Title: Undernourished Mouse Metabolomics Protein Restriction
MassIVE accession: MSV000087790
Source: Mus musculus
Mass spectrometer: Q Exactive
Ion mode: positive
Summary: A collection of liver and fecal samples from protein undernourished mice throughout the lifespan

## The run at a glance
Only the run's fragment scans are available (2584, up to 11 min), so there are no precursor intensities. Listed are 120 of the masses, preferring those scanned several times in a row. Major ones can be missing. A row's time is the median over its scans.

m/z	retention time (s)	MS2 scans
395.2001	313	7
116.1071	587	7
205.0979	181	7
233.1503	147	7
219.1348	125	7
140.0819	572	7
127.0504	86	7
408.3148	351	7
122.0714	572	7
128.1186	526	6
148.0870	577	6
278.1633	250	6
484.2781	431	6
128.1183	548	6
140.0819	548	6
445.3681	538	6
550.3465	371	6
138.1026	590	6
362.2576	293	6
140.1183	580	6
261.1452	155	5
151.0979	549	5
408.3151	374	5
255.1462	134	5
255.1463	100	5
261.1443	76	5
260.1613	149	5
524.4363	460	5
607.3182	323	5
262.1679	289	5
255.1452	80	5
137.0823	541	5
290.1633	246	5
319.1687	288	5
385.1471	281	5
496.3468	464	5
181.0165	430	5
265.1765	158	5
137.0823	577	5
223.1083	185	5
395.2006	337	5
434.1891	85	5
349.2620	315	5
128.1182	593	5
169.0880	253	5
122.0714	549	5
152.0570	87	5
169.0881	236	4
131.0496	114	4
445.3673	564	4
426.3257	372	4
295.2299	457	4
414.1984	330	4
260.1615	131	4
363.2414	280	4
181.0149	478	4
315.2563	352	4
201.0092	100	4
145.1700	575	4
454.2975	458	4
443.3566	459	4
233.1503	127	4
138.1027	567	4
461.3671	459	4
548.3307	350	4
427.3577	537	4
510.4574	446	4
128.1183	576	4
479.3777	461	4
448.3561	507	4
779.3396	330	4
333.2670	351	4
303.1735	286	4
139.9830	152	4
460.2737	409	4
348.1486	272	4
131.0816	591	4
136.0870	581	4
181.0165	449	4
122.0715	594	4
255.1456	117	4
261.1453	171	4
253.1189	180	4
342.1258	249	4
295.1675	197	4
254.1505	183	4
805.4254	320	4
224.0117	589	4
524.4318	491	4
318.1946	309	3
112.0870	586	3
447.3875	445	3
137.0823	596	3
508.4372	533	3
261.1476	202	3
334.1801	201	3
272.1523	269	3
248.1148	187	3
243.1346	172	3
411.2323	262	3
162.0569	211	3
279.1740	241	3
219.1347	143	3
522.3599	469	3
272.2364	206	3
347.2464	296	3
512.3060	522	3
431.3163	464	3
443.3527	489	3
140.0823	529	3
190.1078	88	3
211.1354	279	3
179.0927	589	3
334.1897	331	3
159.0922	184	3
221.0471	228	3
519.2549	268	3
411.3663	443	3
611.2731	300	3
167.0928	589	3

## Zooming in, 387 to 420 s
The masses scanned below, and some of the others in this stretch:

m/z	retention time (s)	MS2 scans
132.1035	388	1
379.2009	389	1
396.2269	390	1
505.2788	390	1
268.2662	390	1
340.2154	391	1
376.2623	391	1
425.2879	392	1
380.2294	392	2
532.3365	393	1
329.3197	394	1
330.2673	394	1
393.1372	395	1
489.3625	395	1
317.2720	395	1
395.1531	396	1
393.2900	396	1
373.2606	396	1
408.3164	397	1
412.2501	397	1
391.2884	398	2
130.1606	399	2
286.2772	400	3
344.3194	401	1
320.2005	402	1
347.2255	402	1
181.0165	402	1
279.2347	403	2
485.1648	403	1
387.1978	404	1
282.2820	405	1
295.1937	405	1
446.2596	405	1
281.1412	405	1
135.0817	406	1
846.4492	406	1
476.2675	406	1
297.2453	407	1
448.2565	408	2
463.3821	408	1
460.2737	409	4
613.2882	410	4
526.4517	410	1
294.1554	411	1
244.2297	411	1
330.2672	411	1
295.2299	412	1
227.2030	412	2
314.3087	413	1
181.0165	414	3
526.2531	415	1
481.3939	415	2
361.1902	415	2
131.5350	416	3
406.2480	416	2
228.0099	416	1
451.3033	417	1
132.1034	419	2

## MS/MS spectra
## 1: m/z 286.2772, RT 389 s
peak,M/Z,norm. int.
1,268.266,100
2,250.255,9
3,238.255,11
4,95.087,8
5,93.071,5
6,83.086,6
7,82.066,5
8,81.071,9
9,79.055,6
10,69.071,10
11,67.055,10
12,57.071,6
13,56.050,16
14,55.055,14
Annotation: Likely formula C17H35NO2 ([M+H]+, ion C17H36NO2+). A better scan would help confirm this. Confidence 0.82.
Peak assignments: 55.055 C4H7+ | 56.050 C3H6N+ | 57.071 C4H9+ | 67.055 C5H7+ | 69.071 C5H9+ | 79.055 C6H7+ | 81.071 C6H9+ | 82.066 C5H8N+ | 83.086 C6H11+ | 93.071 C7H9+ | 95.087 C7H11+ | 238.255 C16H32N+ | 250.255 C17H32N+ | 268.266 C17H34NO+

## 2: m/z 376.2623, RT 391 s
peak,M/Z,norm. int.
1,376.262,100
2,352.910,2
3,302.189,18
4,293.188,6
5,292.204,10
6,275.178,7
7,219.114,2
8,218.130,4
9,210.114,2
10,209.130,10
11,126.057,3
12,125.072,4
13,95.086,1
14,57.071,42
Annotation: Likely CC(C)(C)C(=O)Nc1cc(NC(=O)C(C)(C)C)cc(NC(=O)C(C)(C)C)c1 (C21H33N3O3, [M+H]+). Confidence 0.74. Likely class: Benzene and substituted derivatives.
Candidates for C21H33N3O3 [M+H]+, with the chance of each: CC(C)(C)C(=O)Nc1cc(NC(=O)C(C)(C)C)cc(NC(=O)C(C)(C)C)c1: 74% | not listed: 26%
Peak assignments: 57.071 C4H9+ | 125.072 C6H9N2O+ | 126.057 C6H8NO2+ | 209.130 C11H17N2O2+ | 210.114 C11H16NO3+ | 218.130 C12H16N3O+ | 219.114 C12H15N2O2+ | 275.178 C16H23N2O2+ | 302.189 C17H24N3O2+ | 376.262 precursor

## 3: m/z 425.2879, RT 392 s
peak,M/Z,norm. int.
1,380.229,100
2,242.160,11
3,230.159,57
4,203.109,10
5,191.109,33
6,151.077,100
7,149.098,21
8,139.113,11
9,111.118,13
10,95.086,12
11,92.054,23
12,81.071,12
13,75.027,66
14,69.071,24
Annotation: Precursor loses C2H7N to 380.229. Low-mass fragments fit 111.118 C8H15+, 95.086 C7H11+, 81.071 C6H9+, 69.071 C5H9+. No confident formula. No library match.

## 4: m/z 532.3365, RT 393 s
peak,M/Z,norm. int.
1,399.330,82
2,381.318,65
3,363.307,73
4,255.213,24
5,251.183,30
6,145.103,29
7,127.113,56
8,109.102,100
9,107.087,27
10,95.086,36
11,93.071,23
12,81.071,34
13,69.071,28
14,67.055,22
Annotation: Best ion formula, uncertain: C27H50NO7S+. Confidence 0.54.
Peak assignments: 67.055 C5H7+ | 69.071 C5H9+ | 81.071 C6H9+ | 93.071 C7H9+ | 95.086 C7H11+ | 107.087 C8H11+ | 109.102 C8H13+ | 127.113 C8H15O+ | 145.103 C11H13+ | 381.318 C24H45OS+ | 399.330 C24H47O2S+

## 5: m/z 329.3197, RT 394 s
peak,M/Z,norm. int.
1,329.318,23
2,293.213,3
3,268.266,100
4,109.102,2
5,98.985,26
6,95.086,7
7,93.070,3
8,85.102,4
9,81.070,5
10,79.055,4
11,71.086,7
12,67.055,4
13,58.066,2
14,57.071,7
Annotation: [M+H]+ of C19H40N2O2; a weak lead is N,N-dimethyl-3-(tetradecanoylamino)propan-1-amine oxide, CCCCCCCCCCCCCC(=O)NCCC[N+](C)(C)[O-] or something close to it. A better scan would help confirm this. Confidence 0.66.
Peak assignments: 57.071 C4H9+ | 67.055 C5H7+ | 71.086 C5H11+ | 81.070 C6H9+ | 95.086 C7H11+ | 268.266 C17H34NO+ | 329.318 precursor

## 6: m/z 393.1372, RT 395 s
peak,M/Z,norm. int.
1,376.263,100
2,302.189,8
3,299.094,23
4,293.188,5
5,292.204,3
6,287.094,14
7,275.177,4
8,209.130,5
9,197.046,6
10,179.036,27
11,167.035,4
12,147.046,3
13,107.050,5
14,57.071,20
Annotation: Composition C23H21O6+; not identified further. Much of the strong signal is not assigned to this ion.

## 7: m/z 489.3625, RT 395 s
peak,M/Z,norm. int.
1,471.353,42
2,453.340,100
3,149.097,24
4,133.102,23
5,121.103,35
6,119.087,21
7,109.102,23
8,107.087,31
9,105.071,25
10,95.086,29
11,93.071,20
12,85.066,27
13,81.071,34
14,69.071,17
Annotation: Best ion formula, uncertain: C30H49O5+. A better scan would help confirm this. Confidence 0.87.
Peak assignments: 69.071 C5H9+ | 81.071 C6H9+ | 85.066 C5H9O+ | 93.071 C7H9+ | 95.086 C7H11+ | 105.071 C8H9+ | 107.087 C8H11+ | 109.102 C8H13+ | 119.087 C9H11+ | 121.103 C9H13+ | 133.102 C10H13+ | 149.097 C10H13O+ | 453.340 C30H45O3+ | 471.353 C30H47O4+

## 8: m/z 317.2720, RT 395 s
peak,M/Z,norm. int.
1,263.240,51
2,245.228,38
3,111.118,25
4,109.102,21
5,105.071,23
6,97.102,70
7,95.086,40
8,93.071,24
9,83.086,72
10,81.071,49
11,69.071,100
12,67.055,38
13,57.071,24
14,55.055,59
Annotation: Best ion formula, uncertain: C18H37O4+. Another ion of the same compound would help confirm this. Confidence 0.58.
Peak assignments: 55.055 C4H7+ | 57.071 C4H9+ | 67.055 C5H7+ | 69.071 C5H9+ | 81.071 C6H9+ | 83.086 C6H11+ | 93.071 C7H9+ | 95.086 C7H11+ | 97.102 C7H13+ | 105.071 C8H9+ | 109.102 C8H13+ | 111.118 C8H15+ | 245.228 C18H29+ | 263.240 C18H31O+

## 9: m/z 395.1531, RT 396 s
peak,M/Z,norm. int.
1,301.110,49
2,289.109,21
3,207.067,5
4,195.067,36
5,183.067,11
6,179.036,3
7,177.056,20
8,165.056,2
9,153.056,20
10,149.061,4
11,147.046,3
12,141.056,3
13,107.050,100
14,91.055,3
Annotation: Tentatively COc1cc(O)c(Cc2ccccc2O)c(O)c1C(=O)CCc1ccc(O)cc1 (C23H22O6, [M+H]+). Confidence 0.60.
Candidates for C23H22O6 [M+H]+, with the chance of each: COc1cc(O)c(Cc2ccccc2O)c(O)c1C(=O)CCc1ccc(O)cc1: 60% | not listed: 40%
Peak assignments: 107.050 C7H7O+ | 149.061 C9H9O2+ | 153.056 C8H9O3+ | 177.056 C10H9O3+ | 183.067 C9H11O4+ | 195.067 C10H11O4+ | 207.067 C11H11O4+ | 289.109 C16H17O5+ | 301.110 C17H17O5+

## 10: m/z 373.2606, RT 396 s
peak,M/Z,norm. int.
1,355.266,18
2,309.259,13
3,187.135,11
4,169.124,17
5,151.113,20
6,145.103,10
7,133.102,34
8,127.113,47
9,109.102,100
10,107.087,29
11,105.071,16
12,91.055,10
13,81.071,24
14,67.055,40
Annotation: Composition C20H37O6+; not identified further. Confidence 1.00.
Candidates, with the chance of each: verbalactone, CCCCCC1CC(O)CC(=O)OC(CCCCC)CC(O)CC(=O)O1 as [M+H]+: 9% | 4-Hydroxy-10-methyl-2-oxecanone, CC1CCCCCC(O)CC(=O)O1 as [2M+H]+: 4% | 4-hydroxy-6-(3-methylbutyl)oxan-2-one, CC(C)CCC1CC(O)CC(=O)O1 as [2M+H]+: 4% | 4-hydroxy-6-pentyloxan-2-one, CCCCCC1CC(O)CC(=O)O1 as [2M+H]+: 3% | not listed: 80%
Peak assignments: 67.055 C5H7+ | 81.071 C6H9+ | 91.055 C7H7+ | 105.071 C8H9+ | 107.087 C8H11+ | 109.102 C8H13+ | 127.113 C8H15O+ | 133.102 C10H13+ | 145.103 C11H13+ | 151.113 C10H15O+ | 169.124 C10H17O2+ | 187.135 C10H19O3+

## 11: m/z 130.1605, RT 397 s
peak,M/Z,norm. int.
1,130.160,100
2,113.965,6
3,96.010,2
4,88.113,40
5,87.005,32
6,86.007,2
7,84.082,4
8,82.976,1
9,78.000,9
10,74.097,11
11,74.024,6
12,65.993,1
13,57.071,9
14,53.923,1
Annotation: Composition C8H20N+; not identified further. Confidence 0.98. Likely class: Organonitrogen compounds. A better scan would help confirm this.
Peak assignments: 57.071 C4H9+ | 74.097 C4H12N+ | 88.113 C5H14N+ | 130.160 precursor

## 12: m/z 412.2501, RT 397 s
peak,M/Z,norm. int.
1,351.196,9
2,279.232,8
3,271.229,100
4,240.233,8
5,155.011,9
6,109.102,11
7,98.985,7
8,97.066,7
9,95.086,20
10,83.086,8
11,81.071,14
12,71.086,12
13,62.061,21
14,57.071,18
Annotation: Probably LPE 13:0, C18H38NO7P, as [M+H]+. Confidence 0.88.
Peak assignments: 57.071 C4H9+ | 62.061 C2H8NO+ | 71.086 C5H11+ | 81.071 C6H9+ | 83.086 C6H11+ | 95.086 C7H11+ | 97.066 C6H9O+ | 98.985 H4O4P+ | 109.102 C8H13+ | 155.011 C3H8O5P+ | 240.233 C15H30NO+ | 271.229 C16H31O3+ | 351.196 C16H32O6P+

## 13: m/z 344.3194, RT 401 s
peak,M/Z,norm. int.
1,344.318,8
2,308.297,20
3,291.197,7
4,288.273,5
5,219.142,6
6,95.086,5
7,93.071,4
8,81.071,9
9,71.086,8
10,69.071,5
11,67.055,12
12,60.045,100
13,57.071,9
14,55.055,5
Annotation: Likely formula C20H41NO3 ([M+H]+, ion C20H42NO3+). Confidence 0.94.
Peak assignments: 55.055 C4H7+ | 57.071 C4H9+ | 60.045 C2H6NO+ | 67.055 C5H7+ | 69.071 C5H9+ | 71.086 C5H11+ | 81.071 C6H9+ | 93.071 C7H9+ | 95.086 C7H11+ | 308.297 C20H38NO+ | 344.318 precursor

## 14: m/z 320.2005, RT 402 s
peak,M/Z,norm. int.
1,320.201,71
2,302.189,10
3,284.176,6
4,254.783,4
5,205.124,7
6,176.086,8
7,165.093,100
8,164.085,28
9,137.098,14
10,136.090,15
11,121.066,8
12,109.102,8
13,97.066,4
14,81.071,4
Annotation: Ranked ion formulas (unconfirmed): C15H31NO4P+ 0.84. Top candidate: [M+H]+ of C15H30NO4P. Assuming C15H31NO4P+: assigned ions: 302.189 C15H29NO3P+, 137.098 C9H13O+, 121.066 C8H9O+, 109.102 C8H13+, 97.066 C6H9O+, 81.071 C6H9+. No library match.

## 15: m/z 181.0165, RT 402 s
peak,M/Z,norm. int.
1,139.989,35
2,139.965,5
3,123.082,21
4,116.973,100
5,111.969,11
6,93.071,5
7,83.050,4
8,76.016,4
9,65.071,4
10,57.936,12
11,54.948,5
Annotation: Reads as inorganic or metal-containing ion. Confidence 0.80.

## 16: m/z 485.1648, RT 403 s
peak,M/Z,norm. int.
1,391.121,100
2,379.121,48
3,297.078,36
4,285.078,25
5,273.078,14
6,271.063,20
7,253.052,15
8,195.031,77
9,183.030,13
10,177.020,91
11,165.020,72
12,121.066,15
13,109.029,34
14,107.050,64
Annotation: Likely formula C29H24O7 ([M+H]+, ion C29H25O7+). Confidence 0.90. Likely class: Diarylheptanoids. A better scan would help confirm this.
Peak assignments: 107.050 C7H7O+ | 109.029 C6H5O2+ | 121.066 C8H9O+ | 165.020 C8H5O4+ | 177.020 C9H5O4+ | 183.030 C8H7O5+ | 195.031 C9H7O5+ | 253.052 C15H9O4+ | 271.063 C15H11O5+ | 273.078 C15H13O5+ | 285.078 C16H13O5+ | 297.078 C17H13O5+ | 379.121 C22H19O6+ | 391.121 C23H19O6+

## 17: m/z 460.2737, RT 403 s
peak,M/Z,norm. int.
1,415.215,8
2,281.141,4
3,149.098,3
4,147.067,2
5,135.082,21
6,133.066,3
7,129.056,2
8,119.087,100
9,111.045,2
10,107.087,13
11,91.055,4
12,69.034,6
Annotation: Best ion formula, uncertain: C26H38NO6+. A better scan would help confirm this. Confidence 0.66.
Peak assignments: 69.034 C4H5O+ | 107.087 C8H11+ | 119.087 C9H11+ | 135.082 C9H11O+ | 415.215 C24H31O6+

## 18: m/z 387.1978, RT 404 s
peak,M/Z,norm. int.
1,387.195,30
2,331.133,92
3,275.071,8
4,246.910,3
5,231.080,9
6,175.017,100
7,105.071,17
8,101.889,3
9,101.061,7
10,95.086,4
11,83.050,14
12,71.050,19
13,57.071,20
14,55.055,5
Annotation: Best ion formula, uncertain: C21H27N2O5+. Confidence 0.75.
Peak assignments: 55.055 C4H7+ | 57.071 C4H9+ | 71.050 C4H7O+ | 83.050 C5H7O+ | 95.086 C7H11+ | 101.061 C5H9O2+ | 105.071 C8H9+ | 331.133 C17H19N2O5+ | 387.195 precursor

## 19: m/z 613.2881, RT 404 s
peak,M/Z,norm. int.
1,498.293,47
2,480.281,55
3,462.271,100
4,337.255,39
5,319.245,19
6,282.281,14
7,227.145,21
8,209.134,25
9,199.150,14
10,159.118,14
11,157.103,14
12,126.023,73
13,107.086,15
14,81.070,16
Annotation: [M+NH4]+ of C26H45NO10S2; a weak lead is 3-Sulfocholyltaurine, CC(CCC(=O)NCCS(=O)(=O)O)C1CCC2C3C(O)CC4CC(OS(=O)(=O)O)CCC4(C)C3CC(O)C12C or something close to it. Confidence 0.52. Likely class: Steroids and steroid derivatives.
Candidates for C26H45NO10S2 [M+NH4]+, with the chance of each: 3-Sulfocholyltaurine, CC(CCC(=O)NCCS(=O)(=O)O)C1CCC2C3C(O)CC4CC(OS(=O)(=O)O)CCC4(C)C3CC(O)C12C: 26% | CC(CCC(=O)NCCS(=O)(=O)O)C1CCC2C3C(OS(=O)(=O)O)CC4CC(O)CCC4(C)C3CC(O)C12C: 16% | not listed: 58%
Peak assignments: 81.070 C6H9+ | 107.086 C8H11+ | 126.023 C2H8NO3S+ | 157.103 C12H13+ | 159.118 C12H15+ | 282.281 C18H36NO+ | 498.293 C23H48NO6S2+

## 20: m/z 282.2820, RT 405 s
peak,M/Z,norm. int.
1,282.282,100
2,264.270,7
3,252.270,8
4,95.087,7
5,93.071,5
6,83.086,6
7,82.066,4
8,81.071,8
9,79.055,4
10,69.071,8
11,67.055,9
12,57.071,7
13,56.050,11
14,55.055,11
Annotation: Best ion formula, uncertain: C18H36NO+. A better scan would help confirm this. Confidence 0.90.
Peak assignments: 55.055 C4H7+ | 56.050 C3H6N+ | 57.071 C4H9+ | 67.055 C5H7+ | 69.071 C5H9+ | 79.055 C6H7+ | 81.071 C6H9+ | 82.066 C5H8N+ | 83.086 C6H11+ | 93.071 C7H9+ | 95.087 C7H11+ | 252.270 C17H34N+ | 264.270 C18H34N+ | 282.282 precursor

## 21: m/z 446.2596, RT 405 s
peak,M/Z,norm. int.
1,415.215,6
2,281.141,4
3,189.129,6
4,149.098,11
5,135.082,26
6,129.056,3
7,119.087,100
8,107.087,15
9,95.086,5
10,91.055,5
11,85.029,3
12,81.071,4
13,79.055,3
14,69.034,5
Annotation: Likely formula C25H32O6 ([M+NH4]+, ion C25H36NO6+). Confidence 0.88.
Candidates for C25H32O6 [M+NH4]+, with the chance of each: Cc1ccc(C2OC(C(O)CO)C3OC(c4ccc(C)c(C)c4)OC(C)C3O2)cc1C: 13% | Cc1ccc(C2OC3COC(c4ccc(C(C)C)cc4)OC3C(C(O)CO)O2)cc1C: 9% | Cc1ccc(C2OCC3OC(c4ccc(C(C)C)cc4)OC(C(O)CO)C3O2)cc1C: 5% | not listed: 73%
Peak assignments: 69.034 C4H5O+ | 91.055 C7H7+ | 95.086 C7H11+ | 107.087 C8H11+ | 119.087 C9H11+ | 135.082 C9H11O+ | 149.098 C10H13O+ | 189.129 C13H17O+ | 281.141 C15H21O5+ | 415.215 C24H31O6+

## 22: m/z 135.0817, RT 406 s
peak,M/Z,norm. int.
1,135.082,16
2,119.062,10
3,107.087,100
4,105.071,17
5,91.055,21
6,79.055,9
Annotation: Likely formula C9H10O ([M+H]+, ion C9H11O+). A better scan would help confirm this. Confidence 0.72.
Candidates for C9H10O [M+H]+, with the chance of each: 3,4-Dimethylbenzaldehyde, Cc1ccc(C=O)cc1C: 12% | 2,4-Dimethylbenzaldehyde, Cc1ccc(C=O)c(C)c1: 6% | 3,5-Dimethylbenzaldehyde, Cc1cc(C)cc(C=O)c1: 4% | not listed: 78%
Peak assignments: 79.055 C6H7+ | 91.055 C7H7+ | 105.071 C8H9+ | 107.087 C8H11+ | 135.082 precursor

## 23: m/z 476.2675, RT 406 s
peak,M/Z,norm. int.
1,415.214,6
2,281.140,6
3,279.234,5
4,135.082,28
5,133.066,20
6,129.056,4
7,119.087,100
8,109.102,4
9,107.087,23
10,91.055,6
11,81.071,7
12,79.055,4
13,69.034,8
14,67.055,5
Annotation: Best ion formula, uncertain: C26H38NO7+. A better scan would help confirm this. Confidence 0.77.
Peak assignments: 67.055 C5H7+ | 69.034 C4H5O+ | 81.071 C6H9+ | 91.055 C7H7+ | 107.087 C8H11+ | 119.087 C9H11+ | 133.066 C9H9O+ | 135.082 C9H11O+ | 279.234 C18H31O2+ | 281.140 C15H21O5+ | 415.214 C24H31O6+

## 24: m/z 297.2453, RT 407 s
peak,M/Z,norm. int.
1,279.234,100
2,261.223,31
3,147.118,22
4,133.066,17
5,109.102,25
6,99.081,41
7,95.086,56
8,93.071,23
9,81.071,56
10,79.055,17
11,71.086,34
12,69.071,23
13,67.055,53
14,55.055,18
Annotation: Composition C18H33O3+; not identified further. A better scan would help confirm this. Confidence 0.95.
Peak assignments: 55.055 C4H7+ | 67.055 C5H7+ | 69.071 C5H9+ | 71.086 C5H11+ | 79.055 C6H7+ | 81.071 C6H9+ | 93.071 C7H9+ | 95.086 C7H11+ | 99.081 C6H11O+ | 109.102 C8H13+ | 133.066 C9H9O+ | 147.118 C11H15+ | 261.223 C18H29O+ | 279.234 C18H31O2+

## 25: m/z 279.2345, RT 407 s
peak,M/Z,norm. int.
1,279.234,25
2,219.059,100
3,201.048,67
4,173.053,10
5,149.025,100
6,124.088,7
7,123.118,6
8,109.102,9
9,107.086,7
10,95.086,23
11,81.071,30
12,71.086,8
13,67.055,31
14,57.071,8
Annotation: Composition C18H31O2+; not identified further.

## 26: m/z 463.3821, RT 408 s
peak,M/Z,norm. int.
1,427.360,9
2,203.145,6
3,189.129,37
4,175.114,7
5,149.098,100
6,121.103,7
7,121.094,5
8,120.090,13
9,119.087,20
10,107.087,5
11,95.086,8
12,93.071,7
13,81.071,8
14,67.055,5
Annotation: Best ion formula, uncertain: C29H51O4+. A better scan would help confirm this. Confidence 0.72.
Peak assignments: 67.055 C5H7+ | 81.071 C6H9+ | 93.071 C7H9+ | 95.086 C7H11+ | 107.087 C8H11+ | 119.087 C9H11+ | 121.103 C9H13+ | 149.098 C10H13O+ | 175.114 C12H15O+ | 189.129 C13H17O+ | 203.145 C14H19O+ | 427.360 C29H47O2+

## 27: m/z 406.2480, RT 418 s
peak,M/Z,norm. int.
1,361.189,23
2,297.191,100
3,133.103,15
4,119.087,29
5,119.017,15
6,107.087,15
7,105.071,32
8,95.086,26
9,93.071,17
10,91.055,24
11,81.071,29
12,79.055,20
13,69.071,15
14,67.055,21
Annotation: Best ion formula, uncertain: C19H36NO8+. The call may need more than this one scan. Confidence 0.53.
Peak assignments: 67.055 C5H7+ | 69.071 C5H9+ | 79.055 C6H7+ | 81.071 C6H9+ | 91.055 C7H7+ | 93.071 C7H9+ | 95.086 C7H11+ | 105.071 C8H9+ | 107.087 C8H11+ | 119.087 C9H11+ | 133.103 C10H13+ | 297.191 C13H29O7+ | 361.189 C17H29O8+

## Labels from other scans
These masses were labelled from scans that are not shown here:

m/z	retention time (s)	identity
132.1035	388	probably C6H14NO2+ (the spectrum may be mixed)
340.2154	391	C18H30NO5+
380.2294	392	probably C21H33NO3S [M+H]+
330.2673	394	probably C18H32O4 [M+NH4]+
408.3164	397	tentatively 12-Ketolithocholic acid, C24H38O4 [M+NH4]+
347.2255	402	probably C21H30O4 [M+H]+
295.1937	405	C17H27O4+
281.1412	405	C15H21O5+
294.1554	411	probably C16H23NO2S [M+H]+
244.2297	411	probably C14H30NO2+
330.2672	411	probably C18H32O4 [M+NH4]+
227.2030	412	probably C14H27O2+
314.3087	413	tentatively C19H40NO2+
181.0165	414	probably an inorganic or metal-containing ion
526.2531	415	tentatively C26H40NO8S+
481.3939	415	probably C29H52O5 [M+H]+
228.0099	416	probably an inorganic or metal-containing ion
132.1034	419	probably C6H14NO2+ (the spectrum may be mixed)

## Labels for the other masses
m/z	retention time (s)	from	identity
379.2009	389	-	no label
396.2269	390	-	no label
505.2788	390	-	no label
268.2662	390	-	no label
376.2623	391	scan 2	likely CC(C)(C)C(=O)Nc1cc(NC(=O)C(C)(C)C)cc(NC(=O)C(C)(C)C)c1, C21H33N3O3 [M+H]+, usually a lab contaminant
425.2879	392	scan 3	no label
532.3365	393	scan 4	tentatively C27H50NO7S+
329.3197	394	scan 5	tentatively N,N-dimethyl-3-(tetradecanoylamino)propan-1-amine oxide or an isomer, C19H40N2O2 [M+H]+, usually a lab contaminant
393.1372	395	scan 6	probably C23H21O6+ (the spectrum may be mixed)
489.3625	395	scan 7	tentatively C30H49O5+
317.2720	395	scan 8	tentatively C18H37O4+
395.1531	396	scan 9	tentatively COc1cc(O)c(Cc2ccccc2O)c(O)c1C(=O)CCc1ccc(O)cc1, C23H22O6 [M+H]+
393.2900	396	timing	probably [M+NH4]+ of the molecule that gives 376.2623 (C21H33N3O3), usually a lab contaminant
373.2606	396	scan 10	C20H37O6+
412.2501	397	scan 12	likely LPE 13:0, C18H38NO7P [M+H]+
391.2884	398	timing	probably [M+H]+ of the molecule that gives 408.3164 (tentatively 12-Ketolithocholic acid)
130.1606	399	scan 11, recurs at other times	probably C8H20N+ (perhaps background, or a peak's tail)
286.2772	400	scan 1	probably C17H35NO2 [M+H]+
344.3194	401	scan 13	probably C20H41NO3 [M+H]+
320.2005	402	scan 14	no label
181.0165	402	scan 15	probably an inorganic or metal-containing ion
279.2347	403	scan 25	probably C18H31O2+
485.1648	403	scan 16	probably C29H24O7 [M+H]+
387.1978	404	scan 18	tentatively C21H27N2O5+
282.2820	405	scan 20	tentatively C18H36NO+
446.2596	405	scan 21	probably C25H32O6 [M+NH4]+
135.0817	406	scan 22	probably C9H10O [M+H]+
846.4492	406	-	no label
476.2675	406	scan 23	tentatively C26H38NO7+
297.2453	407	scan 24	probably C18H33O3+
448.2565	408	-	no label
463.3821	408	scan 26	tentatively C29H51O4+
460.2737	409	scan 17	tentatively C26H38NO6+
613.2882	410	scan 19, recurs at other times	tentatively 3-Sulfocholyltaurine or an isomer, C26H45NO10S2 [M+NH4]+ (perhaps background, or a peak's tail)
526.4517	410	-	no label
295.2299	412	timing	probably [M+H-H2O]+ of the molecule that gives 330.2672 (C18H32O4)
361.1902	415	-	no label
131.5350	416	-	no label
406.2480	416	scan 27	tentatively C19H36NO8+
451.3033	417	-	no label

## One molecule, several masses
- At 391 s, 2 masses probably come from one molecule, likely CC(C)(C)C(=O)Nc1cc(NC(=O)C(C)(C)C)cc(NC(=O)C(C)(C)C)c1 (C21H33N3O3), usually a lab contaminant: 376.2623 [M+H]+ and 393.2900 [M+NH4]+.
- At 397 s, 2 masses probably come from one molecule, tentatively 12-Ketolithocholic acid (C24H38O4): 408.3164 [M+NH4]+ and 391.2884 [M+H]+.
- At 411 s, 2 masses probably come from one molecule, C18H32O4: 330.2672 [M+NH4]+ and 295.2299 [M+H-H2O]+.